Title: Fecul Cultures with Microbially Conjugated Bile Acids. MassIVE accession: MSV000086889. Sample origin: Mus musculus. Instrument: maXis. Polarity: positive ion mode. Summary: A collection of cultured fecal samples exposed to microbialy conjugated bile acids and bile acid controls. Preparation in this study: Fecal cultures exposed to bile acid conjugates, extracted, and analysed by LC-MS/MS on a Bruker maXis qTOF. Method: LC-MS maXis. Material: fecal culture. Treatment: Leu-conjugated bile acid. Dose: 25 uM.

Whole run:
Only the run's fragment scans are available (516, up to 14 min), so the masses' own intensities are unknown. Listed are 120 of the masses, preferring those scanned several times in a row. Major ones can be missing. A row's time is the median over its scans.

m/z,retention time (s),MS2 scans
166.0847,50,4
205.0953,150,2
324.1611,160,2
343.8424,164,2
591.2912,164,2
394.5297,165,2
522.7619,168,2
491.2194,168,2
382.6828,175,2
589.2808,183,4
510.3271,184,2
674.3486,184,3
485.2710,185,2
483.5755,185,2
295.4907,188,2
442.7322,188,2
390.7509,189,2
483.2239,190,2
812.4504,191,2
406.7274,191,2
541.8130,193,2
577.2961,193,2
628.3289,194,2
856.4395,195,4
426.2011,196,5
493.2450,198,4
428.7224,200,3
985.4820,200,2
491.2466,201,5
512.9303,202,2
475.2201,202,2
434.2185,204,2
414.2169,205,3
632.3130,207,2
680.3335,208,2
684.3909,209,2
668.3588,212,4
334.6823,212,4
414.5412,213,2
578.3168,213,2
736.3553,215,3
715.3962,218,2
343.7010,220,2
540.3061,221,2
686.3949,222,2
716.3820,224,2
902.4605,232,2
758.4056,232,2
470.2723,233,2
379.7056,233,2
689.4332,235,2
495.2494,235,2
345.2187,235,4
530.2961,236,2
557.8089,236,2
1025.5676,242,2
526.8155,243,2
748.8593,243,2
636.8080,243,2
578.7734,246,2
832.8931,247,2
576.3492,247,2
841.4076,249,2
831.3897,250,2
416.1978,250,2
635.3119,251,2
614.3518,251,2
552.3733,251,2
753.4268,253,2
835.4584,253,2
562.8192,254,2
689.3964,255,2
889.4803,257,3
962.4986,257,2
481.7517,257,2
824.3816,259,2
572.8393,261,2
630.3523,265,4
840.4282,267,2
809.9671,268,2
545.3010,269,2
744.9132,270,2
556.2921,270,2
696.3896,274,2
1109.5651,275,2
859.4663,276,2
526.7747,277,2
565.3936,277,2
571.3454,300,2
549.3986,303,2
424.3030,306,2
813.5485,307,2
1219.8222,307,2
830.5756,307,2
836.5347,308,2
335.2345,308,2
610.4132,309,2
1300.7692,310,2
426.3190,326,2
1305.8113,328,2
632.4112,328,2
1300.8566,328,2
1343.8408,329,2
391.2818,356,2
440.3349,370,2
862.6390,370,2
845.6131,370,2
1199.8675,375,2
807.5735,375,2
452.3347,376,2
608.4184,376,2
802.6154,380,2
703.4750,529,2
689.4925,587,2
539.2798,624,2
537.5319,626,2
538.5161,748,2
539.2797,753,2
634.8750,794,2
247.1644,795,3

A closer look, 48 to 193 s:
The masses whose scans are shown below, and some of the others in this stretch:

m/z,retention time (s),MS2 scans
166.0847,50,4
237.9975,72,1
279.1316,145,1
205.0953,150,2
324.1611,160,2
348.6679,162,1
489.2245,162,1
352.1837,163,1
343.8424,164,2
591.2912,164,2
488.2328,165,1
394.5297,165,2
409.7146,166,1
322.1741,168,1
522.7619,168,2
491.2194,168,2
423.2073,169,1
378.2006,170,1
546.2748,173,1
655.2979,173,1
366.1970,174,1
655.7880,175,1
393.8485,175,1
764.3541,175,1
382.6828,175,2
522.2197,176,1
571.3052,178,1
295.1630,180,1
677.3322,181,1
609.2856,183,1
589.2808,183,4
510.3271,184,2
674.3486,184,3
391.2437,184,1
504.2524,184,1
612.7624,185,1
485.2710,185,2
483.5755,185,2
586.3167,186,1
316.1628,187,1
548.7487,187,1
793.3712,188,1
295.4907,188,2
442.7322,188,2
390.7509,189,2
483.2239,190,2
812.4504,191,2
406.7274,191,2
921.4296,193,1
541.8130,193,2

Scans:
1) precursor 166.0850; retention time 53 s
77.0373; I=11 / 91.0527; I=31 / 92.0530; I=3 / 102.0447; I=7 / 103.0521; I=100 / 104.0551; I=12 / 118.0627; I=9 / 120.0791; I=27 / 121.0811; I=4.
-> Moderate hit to Phenylalanine, OC(=O)C(N)Cc1ccccc1; C9H11NO2 as [M+H]+. The formula is firmer than the structure.
Annotated peaks: 120.0791 C8H10N+; 118.0627 C8H8N+; 103.0521 C8H7+; 91.0527 C7H7+; 77.0373 C6H5+

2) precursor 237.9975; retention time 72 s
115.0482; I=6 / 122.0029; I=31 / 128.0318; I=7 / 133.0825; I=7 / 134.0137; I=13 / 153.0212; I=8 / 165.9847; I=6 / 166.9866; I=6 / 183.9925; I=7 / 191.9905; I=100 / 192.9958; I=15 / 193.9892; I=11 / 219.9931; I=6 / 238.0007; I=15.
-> Best ion formula, uncertain: C10H8NO2S2+. This scan alone may not settle the call. Estimated probability 0.69.
Annotated peaks: 191.9905 C9H6NS2+

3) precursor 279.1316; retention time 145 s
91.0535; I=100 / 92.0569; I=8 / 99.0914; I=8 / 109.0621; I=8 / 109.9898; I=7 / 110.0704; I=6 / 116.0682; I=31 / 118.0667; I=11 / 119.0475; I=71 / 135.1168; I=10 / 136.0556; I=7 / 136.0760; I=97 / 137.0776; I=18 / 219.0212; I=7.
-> Tentatively tyrosyl-proline, NC(Cc1ccc(O)cc1)C(=O)N1CCCC1C(=O)O or a related isomer (C14H18N2O4, [M+H]+). Estimated probability 0.58.
Annotated peaks: 136.0760 C8H10NO+; 135.1168 C10H15+; 119.0475 C8H7O+; 116.0682 C5H10NO2+; 99.0914 C5H11N2+; 91.0535 C7H7+

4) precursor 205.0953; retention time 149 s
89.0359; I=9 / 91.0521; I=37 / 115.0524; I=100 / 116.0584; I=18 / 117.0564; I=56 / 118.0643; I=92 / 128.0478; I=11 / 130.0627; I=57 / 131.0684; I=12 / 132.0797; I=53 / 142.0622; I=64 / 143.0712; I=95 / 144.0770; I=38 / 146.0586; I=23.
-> [M+H]+, C11H12N2O2, NC(Cc1c[nH]c2ccccc12)C(=O)O, Tryptophan [level 2].
Annotated peaks: 146.0586 C9H8NO+; 132.0797 C9H10N+ (piece *Cc1c[nH]c2ccccc12); 130.0627 C9H8N+ indolylmethyl (quinolinium); 128.0478 C9H6N+; 118.0643 C8H8N+ (piece *c1c[nH]c2ccccc12); 115.0524 C9H7+; 91.0521 C7H7+

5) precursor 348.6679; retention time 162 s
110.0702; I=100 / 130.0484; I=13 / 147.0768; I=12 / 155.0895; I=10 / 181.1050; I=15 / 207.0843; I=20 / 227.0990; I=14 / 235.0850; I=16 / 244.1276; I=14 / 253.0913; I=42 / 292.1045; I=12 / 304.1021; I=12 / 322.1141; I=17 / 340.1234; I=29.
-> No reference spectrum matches. No formula scored well.

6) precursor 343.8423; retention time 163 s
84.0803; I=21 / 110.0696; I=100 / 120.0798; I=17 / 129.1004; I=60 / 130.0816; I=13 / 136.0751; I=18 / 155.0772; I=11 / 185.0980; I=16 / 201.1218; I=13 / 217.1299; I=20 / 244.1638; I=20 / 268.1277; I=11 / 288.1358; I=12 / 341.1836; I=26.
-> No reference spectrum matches. No formula scored well. Small ions: 120.0798 C8H10N+, 84.0803 C5H10N+.

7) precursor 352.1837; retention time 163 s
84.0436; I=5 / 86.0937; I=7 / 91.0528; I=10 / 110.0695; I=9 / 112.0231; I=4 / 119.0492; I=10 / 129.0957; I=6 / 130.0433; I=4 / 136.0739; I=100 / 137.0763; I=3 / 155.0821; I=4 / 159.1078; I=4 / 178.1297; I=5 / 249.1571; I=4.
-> Tentatively Tyr-Leu-Gly, CC(C)CC(NC(=O)C(N)Cc1ccc(O)cc1)C(=O)NCC(=O)O or a related isomer (C17H25N3O5, [M+H]+). Estimated probability 0.51.
Annotated peaks: 136.0739 C8H10NO+; 119.0492 C8H7O+; 110.0695 C5H8N3+; 91.0528 C7H7+; 84.0436 C4H6NO+
Chance of each structure for C17H25N3O5 [M+H]+: Tyr-Leu-Gly, CC(C)CC(NC(=O)C(N)Cc1ccc(O)cc1)C(=O)NCC(=O)O (0.17); Tyr-Ile-Gly, CCC(C)C(NC(=O)C(N)Cc1ccc(O)cc1)C(=O)NCC(=O)O (0.05); something else (0.78)

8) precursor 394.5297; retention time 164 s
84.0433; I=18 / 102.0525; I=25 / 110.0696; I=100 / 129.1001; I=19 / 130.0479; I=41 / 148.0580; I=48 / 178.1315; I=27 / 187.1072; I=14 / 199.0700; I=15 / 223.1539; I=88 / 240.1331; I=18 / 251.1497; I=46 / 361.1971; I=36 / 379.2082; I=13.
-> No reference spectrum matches. No formula scored well. Small ions: 102.0525 C4H8NO2+.

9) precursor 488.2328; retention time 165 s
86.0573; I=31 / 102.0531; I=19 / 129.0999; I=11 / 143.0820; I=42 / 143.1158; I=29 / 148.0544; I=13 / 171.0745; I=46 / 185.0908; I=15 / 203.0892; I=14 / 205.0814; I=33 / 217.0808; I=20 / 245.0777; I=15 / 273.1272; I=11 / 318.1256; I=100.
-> Best ion formula, uncertain: C24H34N5O4S+. This scan alone may not settle the call. Estimated probability 0.72.
Annotated peaks: 203.0892 C10H11N4O+; 185.0908 C8H13N2O3+; 171.0745 C7H11N2O3+; 143.1158 C7H15N2O+; 102.0531 C4H8NO2+
Chance of each structure for C24H33N5O4S [M+H]+: Cc1ncsc1-c1ccc(CNC(=O)C2CC(O)CN2C(=O)C(NC(=O)CN)C(C)(C)C)cc1 (0.25); something else (0.75)

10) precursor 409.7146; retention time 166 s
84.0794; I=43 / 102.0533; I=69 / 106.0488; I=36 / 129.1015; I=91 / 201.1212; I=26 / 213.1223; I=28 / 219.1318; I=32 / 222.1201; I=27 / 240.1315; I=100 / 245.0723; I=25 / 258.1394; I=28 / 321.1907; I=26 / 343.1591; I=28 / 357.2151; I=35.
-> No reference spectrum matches. No formula scored well. Small ions: 106.0488 C3H8NO3+, 102.0533 C4H8NO2+, 84.0794 C5H10N+.

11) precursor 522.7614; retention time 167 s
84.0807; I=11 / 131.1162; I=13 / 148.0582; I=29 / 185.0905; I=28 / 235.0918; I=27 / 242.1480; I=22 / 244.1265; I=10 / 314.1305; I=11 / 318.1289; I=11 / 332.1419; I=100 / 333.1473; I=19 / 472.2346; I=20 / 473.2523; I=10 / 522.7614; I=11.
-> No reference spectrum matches. No formula scored well. Small ions: 84.0807 C5H10N+.

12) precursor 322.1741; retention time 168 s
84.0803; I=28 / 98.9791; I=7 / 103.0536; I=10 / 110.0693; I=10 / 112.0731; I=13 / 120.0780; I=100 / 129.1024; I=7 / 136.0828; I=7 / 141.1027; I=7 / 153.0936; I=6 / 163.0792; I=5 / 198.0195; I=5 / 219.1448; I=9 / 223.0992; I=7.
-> Ion C16H24N3O4+, likely [M+H]+ of C16H23N3O4; structure open. Estimated probability 0.96.
Annotated peaks: 129.1024 C6H13N2O+; 110.0693 C5H8N3+; 103.0536 C8H7+; 84.0803 C5H10N+
Chance of each structure for C16H23N3O4 [M+H]+: Phe-Gly-Val, CC(C)C(NC(=O)CNC(=O)C(N)Cc1ccccc1)C(=O)O (0.06); Phe-Val-Gly, CC(C)C(NC(=O)C(N)Cc1ccccc1)C(=O)NCC(=O)O (0.05); Val-Phe-Gly, CC(C)C(N)C(=O)NC(Cc1ccccc1)C(=O)NCC(=O)O (0.04); something else (0.85)

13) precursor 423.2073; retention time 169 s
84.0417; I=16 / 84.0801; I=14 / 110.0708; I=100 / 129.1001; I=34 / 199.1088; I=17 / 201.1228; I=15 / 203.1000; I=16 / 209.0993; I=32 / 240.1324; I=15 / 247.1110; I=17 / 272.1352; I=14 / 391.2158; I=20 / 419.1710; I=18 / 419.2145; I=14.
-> Tentatively Taltirelin, CN1C(=O)CC(C(=O)NC(Cc2cnc[nH]2)C(=O)N2CCCC2C(N)=O)NC1=O or a related isomer (C17H23N7O5, [M+NH4]+). Estimated probability 0.58.
Annotated peaks: 247.1110 C7H15N6O4+; 240.1324 C11H18N3O3+; 201.1228 C9H17N2O3+; 129.1001 C6H13N2O+; 110.0708 C5H8N3+; 84.0801 C5H10N+

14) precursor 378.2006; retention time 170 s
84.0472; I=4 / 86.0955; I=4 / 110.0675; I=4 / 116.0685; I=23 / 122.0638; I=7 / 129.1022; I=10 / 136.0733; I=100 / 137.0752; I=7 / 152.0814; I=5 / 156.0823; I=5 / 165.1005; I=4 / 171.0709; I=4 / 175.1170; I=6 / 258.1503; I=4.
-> Ion C19H28N3O5+, likely [M+H]+ of C19H27N3O5; structure open. This scan alone may not settle the call. Estimated probability 0.71.
Annotated peaks: 165.1005 C9H13N2O+; 152.0814 C7H10N3O+; 136.0733 C8H10NO+; 129.1022 C6H13N2O+; 116.0685 C5H10NO2+; 86.0955 C5H12N+
Chance of each structure for C19H27N3O5 [M+H]+: Val-Tyr-Pro, CC(C)C(N)C(=O)NC(Cc1ccc(O)cc1)C(=O)N1CCCC1C(=O)O (0.10); Tyr-Val-Pro, CC(C)C(NC(=O)C(N)Cc1ccc(O)cc1)C(=O)N1CCCC1C(=O)O (0.08); something else (0.82)

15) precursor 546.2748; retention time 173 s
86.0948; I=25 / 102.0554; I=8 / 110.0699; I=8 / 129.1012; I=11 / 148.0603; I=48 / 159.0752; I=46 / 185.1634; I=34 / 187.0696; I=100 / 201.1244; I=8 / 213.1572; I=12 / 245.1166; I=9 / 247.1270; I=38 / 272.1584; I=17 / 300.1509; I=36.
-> Ion C23H40N5O10+, likely [M+H]+ of C23H39N5O10; structure open. This scan alone may not settle the call. Estimated probability 0.92.
Annotated peaks: 272.1584 C12H22N3O4+; 247.1270 C10H19N2O5+; 245.1166 C15H17O3+; 213.1572 C11H21N2O2+; 201.1244 C14H17O+; 187.0696 C7H11N2O4+; 185.1634 C10H21N2O+; 159.0752 C6H11N2O3+; 129.1012 C6H13N2O+; 110.0699 C5H8N3+; 102.0554 C4H8NO2+; 86.0948 C5H12N+

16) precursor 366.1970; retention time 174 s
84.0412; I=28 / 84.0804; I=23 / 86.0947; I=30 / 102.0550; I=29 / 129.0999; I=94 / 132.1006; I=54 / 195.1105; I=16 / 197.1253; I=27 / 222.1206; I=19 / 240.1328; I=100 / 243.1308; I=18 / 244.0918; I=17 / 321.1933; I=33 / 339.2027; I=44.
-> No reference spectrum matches. No formula scored well. Small ions: 102.0550 C4H8NO2+, 86.0947 C5H12N+, 84.0804 C5H10N+.

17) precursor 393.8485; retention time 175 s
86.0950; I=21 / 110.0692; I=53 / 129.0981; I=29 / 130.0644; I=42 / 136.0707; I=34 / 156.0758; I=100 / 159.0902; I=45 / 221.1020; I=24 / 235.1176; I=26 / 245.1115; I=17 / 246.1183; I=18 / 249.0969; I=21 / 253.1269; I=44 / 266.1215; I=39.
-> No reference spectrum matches. No formula scored well. Small ions: 130.0644 C9H8N+, 86.0950 C5H12N+.

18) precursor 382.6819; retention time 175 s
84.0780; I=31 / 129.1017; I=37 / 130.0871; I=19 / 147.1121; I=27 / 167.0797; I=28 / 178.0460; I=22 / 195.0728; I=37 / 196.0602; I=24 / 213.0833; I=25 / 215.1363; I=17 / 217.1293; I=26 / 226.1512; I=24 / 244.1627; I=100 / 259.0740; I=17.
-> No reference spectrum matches. No formula scored well.

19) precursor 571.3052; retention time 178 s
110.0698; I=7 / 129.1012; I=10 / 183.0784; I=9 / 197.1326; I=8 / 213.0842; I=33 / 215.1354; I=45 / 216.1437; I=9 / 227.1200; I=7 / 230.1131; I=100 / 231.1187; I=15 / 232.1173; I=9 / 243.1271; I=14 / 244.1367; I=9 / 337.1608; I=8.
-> Ion C25H43N6O9+, likely [M+H]+ of C25H42N6O9; structure open. Estimated probability 0.91. Class: Polypeptides. This scan alone may not settle the call.
Annotated peaks: 244.1367 C9H18N5O3+; 243.1271 C6H19N4O6+; 216.1437 C8H18N5O2+; 213.0842 C9H13N2O4+; 183.0784 C13H11O+; 129.1012 C6H13N2O+; 110.0698 C5H8N3+
Chance of each structure for C25H42N6O9 [M+H]+: CCC(C)C(NC(=O)C(N)CCC(=O)O)C(=O)NC(C(=O)N1CCCC1C(=O)NC(CC(N)=O)C(=O)O)C(C)C (0.44); something else (0.56)

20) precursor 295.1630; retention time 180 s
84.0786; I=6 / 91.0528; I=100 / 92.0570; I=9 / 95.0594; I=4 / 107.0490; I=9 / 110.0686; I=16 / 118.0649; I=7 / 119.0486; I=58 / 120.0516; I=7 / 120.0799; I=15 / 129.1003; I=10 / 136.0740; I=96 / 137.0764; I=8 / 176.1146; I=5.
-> Likely H-Tyr-Leu-OH, CC(C)CC(NC(=O)C(N)Cc1ccc(O)cc1)C(=O)O or a close isomer (C15H22N2O4, [M+H]+). Estimated probability 0.89.
Annotated peaks: 136.0740 C8H10NO+; 129.1003 C6H13N2O+; 120.0799 C8H10N+; 119.0486 C8H7O+; 118.0649 C8H8N+; 107.0490 C7H7O+; 95.0594 C5H7N2+; 91.0528 C7H7+; 84.0786 C5H10N+
Chance of each structure for C15H22N2O4 [M+H]+: H-Tyr-Leu-OH, CC(C)CC(NC(=O)C(N)Cc1ccc(O)cc1)C(=O)O (0.38); H-Tyr-Ile-OH, CCC(C)C(NC(=O)C(N)Cc1ccc(O)cc1)C(=O)O (0.09); something else (0.53)

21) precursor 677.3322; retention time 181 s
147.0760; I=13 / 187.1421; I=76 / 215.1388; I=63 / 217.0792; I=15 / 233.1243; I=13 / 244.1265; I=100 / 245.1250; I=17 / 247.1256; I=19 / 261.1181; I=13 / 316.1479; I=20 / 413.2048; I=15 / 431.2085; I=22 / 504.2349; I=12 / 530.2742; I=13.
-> Ion C28H49N6O13+, likely [M+H]+ of C28H48N6O13; structure open. Estimated probability 0.90. Class: Carboxylic acids and derivatives.
Annotated peaks: 316.1479 C13H22N3O6+; 261.1181 C9H17N4O5+; 244.1265 C10H18N3O4+; 215.1388 C10H19N2O3+; 187.1421 C9H19N2O2+; 147.0760 C5H11N2O3+

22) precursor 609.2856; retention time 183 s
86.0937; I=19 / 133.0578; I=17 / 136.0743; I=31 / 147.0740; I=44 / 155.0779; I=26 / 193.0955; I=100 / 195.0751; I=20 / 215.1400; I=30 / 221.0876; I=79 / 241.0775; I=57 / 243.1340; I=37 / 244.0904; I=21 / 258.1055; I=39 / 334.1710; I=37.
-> Ion C27H41N6O10+, likely [M+H]+ of C27H40N6O10; structure open. Estimated probability 0.94.
Annotated peaks: 258.1055 C10H16N3O5+; 244.0904 C9H14N3O5+; 215.1400 C15H19O+; 195.0751 C9H11N2O3+; 193.0955 C10H13N2O2+; 136.0743 C8H10NO+
Chance of each structure for C27H40N6O10 [M+H]+: CC(C)CC(NC(=O)C(Cc1ccc(O)cc1)NC(=O)CN)C(=O)NC(CCC(=O)O)C(=O)NC(CCC(N)=O)C(=O)O (in silico) (0.13); something else (0.87)

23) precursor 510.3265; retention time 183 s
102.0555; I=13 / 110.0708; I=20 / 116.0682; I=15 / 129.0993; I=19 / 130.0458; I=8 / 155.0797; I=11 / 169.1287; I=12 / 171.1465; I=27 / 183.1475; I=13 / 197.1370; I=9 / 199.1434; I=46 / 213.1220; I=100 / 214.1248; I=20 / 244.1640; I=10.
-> Likely CC(C)C(N)C(=O)NC(C(=O)NC(C(=O)N1CCCC1C(=O)N1CCCC1C(=O)O)C(C)C)C(C)C or a close isomer (C25H43N5O6, [M+H]+). This scan alone may not settle the call. Estimated probability 0.73.
Annotated peaks: 244.1640 C11H22N3O3+; 213.1220 C10H17N2O3+; 199.1434 C10H19N2O2+; 197.1370 C9H17N4O+; 183.1475 C10H19N2O+; 155.0797 C7H11N2O2+; 110.0708 C5H8N3+; 102.0555 C4H8NO2+

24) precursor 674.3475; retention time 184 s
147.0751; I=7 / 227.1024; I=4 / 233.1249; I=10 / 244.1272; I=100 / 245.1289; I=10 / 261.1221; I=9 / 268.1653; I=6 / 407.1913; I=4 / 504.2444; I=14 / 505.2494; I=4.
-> Tentatively CC(N)C(=O)NC(C(=O)N1CCCC1C(=O)NC(Cc1ccc(O)cc1)C(=O)N1CCCC1C(=O)NC(CCC(N)=O)C(=O)O)C(C)C or a related isomer (C32H47N7O9, [M+H]+). Estimated probability 0.50.
Annotated peaks: 261.1221 C14H17N2O3+; 147.0751 C5H11N2O3+

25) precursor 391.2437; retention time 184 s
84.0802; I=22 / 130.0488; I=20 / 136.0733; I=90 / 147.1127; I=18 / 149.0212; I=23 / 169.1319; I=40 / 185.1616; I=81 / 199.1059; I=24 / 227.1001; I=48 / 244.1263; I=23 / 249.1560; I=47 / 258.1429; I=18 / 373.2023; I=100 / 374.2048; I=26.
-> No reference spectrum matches. No formula scored well. Small ions: 130.0488 C5H8NO3+, 84.0802 C5H10N+.

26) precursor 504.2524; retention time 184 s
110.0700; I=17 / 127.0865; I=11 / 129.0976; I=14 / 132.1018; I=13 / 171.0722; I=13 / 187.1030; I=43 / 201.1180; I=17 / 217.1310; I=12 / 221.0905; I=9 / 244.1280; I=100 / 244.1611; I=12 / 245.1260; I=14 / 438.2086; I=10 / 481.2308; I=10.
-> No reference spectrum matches. No formula scored well. Small ions: 132.1018 C6H14NO2+, 127.0865 C6H11N2O+.

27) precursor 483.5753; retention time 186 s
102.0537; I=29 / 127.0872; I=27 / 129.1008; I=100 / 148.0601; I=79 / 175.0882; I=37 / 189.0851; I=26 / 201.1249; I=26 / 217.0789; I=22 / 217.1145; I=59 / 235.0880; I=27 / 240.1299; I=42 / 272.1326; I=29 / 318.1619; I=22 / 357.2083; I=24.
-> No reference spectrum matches. No formula scored well. Small ions: 102.0537 C4H8NO2+.

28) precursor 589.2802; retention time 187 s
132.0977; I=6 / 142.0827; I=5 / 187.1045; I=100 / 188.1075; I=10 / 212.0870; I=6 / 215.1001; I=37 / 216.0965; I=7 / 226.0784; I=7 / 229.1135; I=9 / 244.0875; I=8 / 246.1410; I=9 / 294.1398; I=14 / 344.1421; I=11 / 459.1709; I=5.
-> Ion C24H41N6O11+, likely [M+H]+ of C24H40N6O11; structure open. Estimated probability 0.95.
Annotated peaks: 344.1421 C14H22N3O7+; 229.1135 C5H17N4O6+; 216.0965 C8H14N3O4+
Chance of each structure for C24H40N6O11 [M+H]+: CC(C)CC(NC(=O)C(CC(N)=O)NC(=O)C(CCC(=O)O)NC(=O)C(NC(=O)C(N)CC(=O)O)C(C)C)C(=O)O (in silico) (0.07); CCC(C)C(NC(=O)C(CC(N)=O)NC(=O)C(CCC(=O)O)NC(=O)C(NC(=O)C(N)CC(=O)O)C(C)C)C(=O)O (in silico) (0.04); something else (0.89)

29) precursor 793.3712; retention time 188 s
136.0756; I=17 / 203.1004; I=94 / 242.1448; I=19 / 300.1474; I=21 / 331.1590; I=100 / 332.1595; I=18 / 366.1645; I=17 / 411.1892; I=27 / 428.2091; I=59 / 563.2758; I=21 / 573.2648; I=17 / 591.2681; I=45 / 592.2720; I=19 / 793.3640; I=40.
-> Best ion formula, uncertain: C35H53N8O13+. Estimated probability 0.69.
Annotated peaks: 793.3640 C35H53N8O13+ (precursor); 242.1448 C6H20N5O5+; 136.0756 C8H10NO+

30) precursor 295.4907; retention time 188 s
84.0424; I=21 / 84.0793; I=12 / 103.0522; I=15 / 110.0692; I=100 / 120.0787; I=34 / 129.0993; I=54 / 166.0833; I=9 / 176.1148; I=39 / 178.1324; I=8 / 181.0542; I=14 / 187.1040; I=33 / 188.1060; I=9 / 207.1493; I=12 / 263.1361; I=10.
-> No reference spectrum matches. No formula scored well. Small ions: 84.0793 C5H10N+.

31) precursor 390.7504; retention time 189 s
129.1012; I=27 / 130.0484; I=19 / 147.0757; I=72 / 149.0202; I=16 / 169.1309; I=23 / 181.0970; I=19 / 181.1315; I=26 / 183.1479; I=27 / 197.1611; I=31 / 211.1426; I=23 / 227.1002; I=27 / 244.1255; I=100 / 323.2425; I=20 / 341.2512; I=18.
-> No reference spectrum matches. No formula scored well.

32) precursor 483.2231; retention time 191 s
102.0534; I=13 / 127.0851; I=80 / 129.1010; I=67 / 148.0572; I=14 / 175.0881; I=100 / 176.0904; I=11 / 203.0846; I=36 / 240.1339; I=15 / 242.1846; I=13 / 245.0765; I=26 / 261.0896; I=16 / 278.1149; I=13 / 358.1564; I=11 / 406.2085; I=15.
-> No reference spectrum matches. No formula scored well. Small ions: 102.0534 C4H8NO2+.

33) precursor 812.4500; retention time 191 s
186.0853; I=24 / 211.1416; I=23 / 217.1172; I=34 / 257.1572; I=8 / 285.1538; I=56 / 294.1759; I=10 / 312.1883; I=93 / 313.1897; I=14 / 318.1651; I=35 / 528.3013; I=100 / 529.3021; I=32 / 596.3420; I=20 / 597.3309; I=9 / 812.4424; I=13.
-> Ion C36H62N9O12+, likely [M+H]+ of C36H61N9O12; structure open. Estimated probability 0.79.
Annotated peaks: 812.4424 C36H62N9O12+ (precursor); 257.1572 C11H21N4O3+; 211.1416 C11H19N2O2+; 186.0853 C7H12N3O3+

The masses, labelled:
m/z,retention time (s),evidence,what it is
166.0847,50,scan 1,"tentatively Phenylalanine or an isomer, C9H11NO2 [M+H]+"
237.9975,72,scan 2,tentatively C10H8NO2S2+
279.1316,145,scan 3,"tentatively tyrosyl-proline or an isomer, C14H18N2O4 [M+H]+"
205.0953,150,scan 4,"putatively Tryptophan, C11H12N2O2 [M+H]+"
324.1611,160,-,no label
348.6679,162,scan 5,no label
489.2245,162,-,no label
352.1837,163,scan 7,"tentatively Tyr-Leu-Gly or an isomer, C17H25N3O5 [M+H]+"
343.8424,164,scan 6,no label
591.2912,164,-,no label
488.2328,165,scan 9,tentatively C24H34N5O4S+
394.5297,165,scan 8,no label
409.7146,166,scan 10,no label
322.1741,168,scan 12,probably C16H23N3O4 [M+H]+
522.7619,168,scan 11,no label
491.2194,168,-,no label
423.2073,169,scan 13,"tentatively Taltirelin or an isomer, C17H23N7O5 [M+NH4]+"
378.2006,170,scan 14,probably C19H27N3O5 [M+H]+
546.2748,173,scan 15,probably C23H39N5O10 [M+H]+
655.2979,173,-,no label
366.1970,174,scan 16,no label
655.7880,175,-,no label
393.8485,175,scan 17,no label
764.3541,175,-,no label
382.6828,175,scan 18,no label
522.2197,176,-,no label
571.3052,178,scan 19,probably C25H42N6O9 [M+H]+
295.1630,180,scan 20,"likely H-Tyr-Leu-OH or an isomer, C15H22N2O4 [M+H]+"
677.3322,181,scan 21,probably C28H48N6O13 [M+H]+
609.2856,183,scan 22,probably C27H40N6O10 [M+H]+
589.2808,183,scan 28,probably C24H40N6O11 [M+H]+
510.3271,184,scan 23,"likely CC(C)C(N)C(=O)NC(C(=O)NC(C(=O)N1CCCC1C(=O)N1CCCC1C(=O)O)C(C)C)C(C)C or an isomer, C25H43N5O6 [M+H]+"
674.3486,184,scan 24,"tentatively CC(N)C(=O)NC(C(=O)N1CCCC1C(=O)NC(Cc1ccc(O)cc1)C(=O)N1CCCC1C(=O)NC(CCC(N)=O)C(=O)O)C(C)C or an isomer, C32H47N7O9 [M+H]+"
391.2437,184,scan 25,no label
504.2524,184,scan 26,no label
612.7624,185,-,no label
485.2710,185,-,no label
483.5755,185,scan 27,no label
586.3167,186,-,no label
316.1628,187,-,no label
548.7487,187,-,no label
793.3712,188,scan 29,tentatively C35H53N8O13+
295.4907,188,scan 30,no label
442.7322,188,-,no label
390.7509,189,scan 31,no label
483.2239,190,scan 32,no label
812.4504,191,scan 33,probably C36H61N9O12 [M+H]+
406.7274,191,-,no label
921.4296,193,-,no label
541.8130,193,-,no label